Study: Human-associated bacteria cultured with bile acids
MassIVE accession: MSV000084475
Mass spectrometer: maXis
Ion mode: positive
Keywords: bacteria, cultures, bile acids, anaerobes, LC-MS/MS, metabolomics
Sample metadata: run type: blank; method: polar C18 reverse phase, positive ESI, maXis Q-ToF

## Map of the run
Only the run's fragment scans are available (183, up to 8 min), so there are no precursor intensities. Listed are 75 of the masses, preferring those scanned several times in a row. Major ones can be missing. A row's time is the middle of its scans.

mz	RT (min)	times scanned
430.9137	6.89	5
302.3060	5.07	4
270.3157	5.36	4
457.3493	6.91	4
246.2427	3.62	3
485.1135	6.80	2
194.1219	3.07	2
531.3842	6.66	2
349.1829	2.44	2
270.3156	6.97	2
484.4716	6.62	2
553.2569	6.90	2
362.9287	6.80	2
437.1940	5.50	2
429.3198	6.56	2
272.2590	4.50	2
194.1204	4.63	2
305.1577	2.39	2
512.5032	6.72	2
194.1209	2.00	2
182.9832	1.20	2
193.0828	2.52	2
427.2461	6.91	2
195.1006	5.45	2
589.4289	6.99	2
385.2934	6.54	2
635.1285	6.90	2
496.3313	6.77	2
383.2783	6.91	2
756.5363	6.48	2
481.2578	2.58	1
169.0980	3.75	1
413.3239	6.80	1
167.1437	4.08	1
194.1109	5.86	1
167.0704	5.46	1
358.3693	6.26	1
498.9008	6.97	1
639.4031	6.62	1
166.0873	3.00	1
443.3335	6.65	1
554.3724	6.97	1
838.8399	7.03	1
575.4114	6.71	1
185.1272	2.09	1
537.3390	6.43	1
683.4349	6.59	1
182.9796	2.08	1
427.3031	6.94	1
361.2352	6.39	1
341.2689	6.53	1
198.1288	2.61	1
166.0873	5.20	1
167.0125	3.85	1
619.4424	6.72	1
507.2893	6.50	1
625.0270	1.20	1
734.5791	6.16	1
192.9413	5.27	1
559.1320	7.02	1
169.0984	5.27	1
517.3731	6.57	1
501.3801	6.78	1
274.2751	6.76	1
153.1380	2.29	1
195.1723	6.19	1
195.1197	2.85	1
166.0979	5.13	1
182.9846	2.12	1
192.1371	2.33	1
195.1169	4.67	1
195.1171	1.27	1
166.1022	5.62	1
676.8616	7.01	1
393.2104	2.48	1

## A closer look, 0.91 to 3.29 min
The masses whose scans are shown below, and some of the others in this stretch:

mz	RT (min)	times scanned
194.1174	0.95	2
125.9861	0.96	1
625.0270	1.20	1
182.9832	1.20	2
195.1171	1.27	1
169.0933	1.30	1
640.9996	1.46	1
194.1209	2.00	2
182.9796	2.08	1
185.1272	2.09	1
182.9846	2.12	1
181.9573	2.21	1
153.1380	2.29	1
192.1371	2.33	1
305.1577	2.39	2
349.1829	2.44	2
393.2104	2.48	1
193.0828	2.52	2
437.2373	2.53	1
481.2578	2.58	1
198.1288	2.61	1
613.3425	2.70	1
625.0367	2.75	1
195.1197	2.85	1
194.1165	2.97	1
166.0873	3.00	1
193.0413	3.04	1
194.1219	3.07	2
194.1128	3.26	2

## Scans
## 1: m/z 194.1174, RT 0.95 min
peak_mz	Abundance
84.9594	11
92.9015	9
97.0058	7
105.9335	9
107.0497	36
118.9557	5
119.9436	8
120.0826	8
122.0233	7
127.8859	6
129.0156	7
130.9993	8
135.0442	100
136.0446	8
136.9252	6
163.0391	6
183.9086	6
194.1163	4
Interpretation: The ion is C11H16NO2+. This scan alone may not settle the call.
Possible structures (probability): 0.13 (4-carboxyphenyl)methyl-trimethylazanium, C[N+](C)(C)Cc1ccc(C(=O)O)cc1 as [M]+; 0.03 2-phenyl-2-(trimethylazaniumyl)acetate, C[N+](C)(C)C(C(=O)[O-])c1ccccc1 as [M+H]+; 0.03 C[N+](C)(C)CC(=O)c1ccc(O)cc1 as [M]+ (in silico); 0.81 something else
Fragment ions: 107.0497 C7H7O+; 122.0233 C6H4NO2+; 135.0442 C8H7O2+; 194.1163 precursor

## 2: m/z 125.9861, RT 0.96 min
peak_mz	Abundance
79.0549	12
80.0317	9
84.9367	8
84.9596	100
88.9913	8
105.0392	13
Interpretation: Likely inorganic or metal-containing ion. This scan alone may not settle the call.

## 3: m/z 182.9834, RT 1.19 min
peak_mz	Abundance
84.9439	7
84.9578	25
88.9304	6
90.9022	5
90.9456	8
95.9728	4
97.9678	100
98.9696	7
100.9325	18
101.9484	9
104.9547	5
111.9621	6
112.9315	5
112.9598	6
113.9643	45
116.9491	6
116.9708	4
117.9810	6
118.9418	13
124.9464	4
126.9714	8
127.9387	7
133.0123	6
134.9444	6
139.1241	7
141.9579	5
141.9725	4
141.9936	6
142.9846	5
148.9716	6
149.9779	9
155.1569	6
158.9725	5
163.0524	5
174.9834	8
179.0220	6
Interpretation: Likely inorganic or metal-containing ion.

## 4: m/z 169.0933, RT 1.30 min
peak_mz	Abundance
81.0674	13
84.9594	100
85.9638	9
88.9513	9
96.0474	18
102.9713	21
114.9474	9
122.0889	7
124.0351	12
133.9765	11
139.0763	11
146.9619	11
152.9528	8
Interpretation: Mass differences fit C2H7N to 124.0351. Formula: undetermined. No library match.

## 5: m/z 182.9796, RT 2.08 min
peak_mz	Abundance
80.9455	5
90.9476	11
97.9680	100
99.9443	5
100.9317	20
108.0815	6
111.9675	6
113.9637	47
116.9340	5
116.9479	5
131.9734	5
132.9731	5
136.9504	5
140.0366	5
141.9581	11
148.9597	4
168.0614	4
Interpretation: Likely inorganic or metal-containing ion.

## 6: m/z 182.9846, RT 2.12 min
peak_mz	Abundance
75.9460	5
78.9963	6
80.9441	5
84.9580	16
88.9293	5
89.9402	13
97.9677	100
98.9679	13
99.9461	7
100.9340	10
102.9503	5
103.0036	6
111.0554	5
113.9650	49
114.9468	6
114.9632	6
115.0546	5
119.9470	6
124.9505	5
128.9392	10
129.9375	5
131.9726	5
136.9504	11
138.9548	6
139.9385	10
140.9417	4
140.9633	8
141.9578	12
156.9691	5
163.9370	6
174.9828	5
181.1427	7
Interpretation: Likely inorganic or metal-containing ion.

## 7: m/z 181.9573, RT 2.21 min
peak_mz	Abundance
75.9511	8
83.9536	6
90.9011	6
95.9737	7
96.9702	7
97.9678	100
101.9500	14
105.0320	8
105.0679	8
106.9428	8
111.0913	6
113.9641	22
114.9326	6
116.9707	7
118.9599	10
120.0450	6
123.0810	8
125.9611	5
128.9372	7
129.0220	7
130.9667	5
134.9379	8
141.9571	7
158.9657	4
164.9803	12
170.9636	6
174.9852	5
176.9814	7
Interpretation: Likely inorganic or metal-containing ion.

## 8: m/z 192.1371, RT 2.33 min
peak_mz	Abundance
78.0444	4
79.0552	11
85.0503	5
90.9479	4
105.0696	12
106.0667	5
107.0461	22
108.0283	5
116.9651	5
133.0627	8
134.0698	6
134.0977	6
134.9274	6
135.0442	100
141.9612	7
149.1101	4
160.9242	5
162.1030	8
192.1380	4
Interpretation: The ion is C12H18NO+. This scan alone may not settle the call. Some main peaks are unassigned, so the spectrum may be mixed.

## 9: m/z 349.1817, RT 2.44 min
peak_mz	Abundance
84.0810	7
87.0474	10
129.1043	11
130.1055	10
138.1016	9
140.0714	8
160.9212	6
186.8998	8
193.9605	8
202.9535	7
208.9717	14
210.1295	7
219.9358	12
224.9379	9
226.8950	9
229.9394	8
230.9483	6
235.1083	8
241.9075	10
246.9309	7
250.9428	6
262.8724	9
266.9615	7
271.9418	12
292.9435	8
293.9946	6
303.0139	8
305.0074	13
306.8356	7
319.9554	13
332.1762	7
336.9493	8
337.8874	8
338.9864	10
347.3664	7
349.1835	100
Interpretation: Ion formula probably C18H23F2N4O+. This scan alone may not settle the call.

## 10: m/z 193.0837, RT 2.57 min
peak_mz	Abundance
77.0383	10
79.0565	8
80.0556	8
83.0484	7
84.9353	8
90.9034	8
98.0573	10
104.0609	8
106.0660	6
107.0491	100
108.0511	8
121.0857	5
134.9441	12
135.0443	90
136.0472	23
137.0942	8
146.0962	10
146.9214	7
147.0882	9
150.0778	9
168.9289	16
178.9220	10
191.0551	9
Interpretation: Ion formula probably C9H14NaO3+. This scan alone may not settle the call.

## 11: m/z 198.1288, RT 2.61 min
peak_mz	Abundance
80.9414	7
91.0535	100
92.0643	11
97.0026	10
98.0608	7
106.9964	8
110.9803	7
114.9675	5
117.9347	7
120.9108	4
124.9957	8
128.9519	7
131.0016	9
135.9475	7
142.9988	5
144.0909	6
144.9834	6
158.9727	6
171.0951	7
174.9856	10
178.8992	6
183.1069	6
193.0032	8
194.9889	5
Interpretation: The ion is C14H16N+. This scan alone may not settle the call.
Fragment ions: 91.0535 C7H7+

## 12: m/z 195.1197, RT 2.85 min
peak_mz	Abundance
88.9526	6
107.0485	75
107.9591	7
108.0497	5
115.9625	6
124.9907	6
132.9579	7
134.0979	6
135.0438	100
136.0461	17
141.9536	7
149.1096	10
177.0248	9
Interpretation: The ion is C11H16NO2+. The selected precursor is its M+1 isotope peak.

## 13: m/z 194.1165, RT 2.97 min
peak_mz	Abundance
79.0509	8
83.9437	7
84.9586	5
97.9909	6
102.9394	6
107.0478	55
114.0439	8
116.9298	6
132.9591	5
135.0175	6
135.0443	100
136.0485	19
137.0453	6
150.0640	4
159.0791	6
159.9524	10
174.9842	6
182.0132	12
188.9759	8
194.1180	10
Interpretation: The ion is C11H16NO2+. This scan alone may not settle the call.
Possible structures (probability): 0.11 (4-carboxyphenyl)methyl-trimethylazanium, C[N+](C)(C)Cc1ccc(C(=O)O)cc1 as [M]+; 0.03 2-phenyl-2-(trimethylazaniumyl)acetate, C[N+](C)(C)C(C(=O)[O-])c1ccccc1 as [M+H]+; 0.03 C[N+](C)(C)CC(=O)c1ccc(O)cc1 as [M]+ (in silico); 0.83 something else
Fragment ions: 135.0443 C8H7O2+; 194.1180 precursor

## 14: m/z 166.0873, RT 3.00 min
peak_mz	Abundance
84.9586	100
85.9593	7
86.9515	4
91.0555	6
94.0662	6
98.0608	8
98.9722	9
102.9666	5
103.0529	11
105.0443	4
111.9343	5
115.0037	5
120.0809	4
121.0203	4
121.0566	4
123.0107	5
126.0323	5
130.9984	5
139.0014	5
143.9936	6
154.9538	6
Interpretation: Ion formula probably C9H12NO2+. This scan alone may not settle the call. Some main peaks are unassigned, so the spectrum may be mixed.

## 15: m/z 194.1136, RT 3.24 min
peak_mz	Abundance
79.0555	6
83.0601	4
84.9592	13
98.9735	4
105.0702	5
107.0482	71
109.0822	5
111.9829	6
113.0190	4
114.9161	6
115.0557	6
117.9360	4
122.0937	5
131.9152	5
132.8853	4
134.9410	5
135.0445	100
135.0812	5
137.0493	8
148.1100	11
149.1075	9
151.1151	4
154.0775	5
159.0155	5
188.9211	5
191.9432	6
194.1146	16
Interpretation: Formula: undetermined. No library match.

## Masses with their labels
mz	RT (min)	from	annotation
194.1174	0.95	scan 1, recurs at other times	probably C11H16NO2+ (perhaps background, or a peak's tail)
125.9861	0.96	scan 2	probably an inorganic or metal-containing ion
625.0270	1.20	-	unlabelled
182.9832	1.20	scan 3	probably an inorganic or metal-containing ion
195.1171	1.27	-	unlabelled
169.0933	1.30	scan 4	unlabelled
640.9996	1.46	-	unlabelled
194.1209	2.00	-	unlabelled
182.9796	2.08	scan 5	probably an inorganic or metal-containing ion
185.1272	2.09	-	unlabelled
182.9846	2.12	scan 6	probably an inorganic or metal-containing ion
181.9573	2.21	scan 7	probably an inorganic or metal-containing ion
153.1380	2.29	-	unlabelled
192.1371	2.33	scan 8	probably C12H18NO+ (the spectrum may be mixed)
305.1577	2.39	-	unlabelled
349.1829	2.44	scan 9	tentatively C18H23F2N4O+
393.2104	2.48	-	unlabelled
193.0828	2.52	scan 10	tentatively C9H14NaO3+
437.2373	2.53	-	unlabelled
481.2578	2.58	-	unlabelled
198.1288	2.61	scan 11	probably C14H16N+
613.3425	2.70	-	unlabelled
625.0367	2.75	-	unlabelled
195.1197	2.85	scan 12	perhaps an isotope peak of C11H16NO2+
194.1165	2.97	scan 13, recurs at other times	probably C11H16NO2+ (perhaps background, or a peak's tail)
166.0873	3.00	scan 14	tentatively C9H12NO2+ (the spectrum may be mixed)
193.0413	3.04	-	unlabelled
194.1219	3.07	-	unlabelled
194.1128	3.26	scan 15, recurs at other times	unlabelled (perhaps background, or a peak's tail)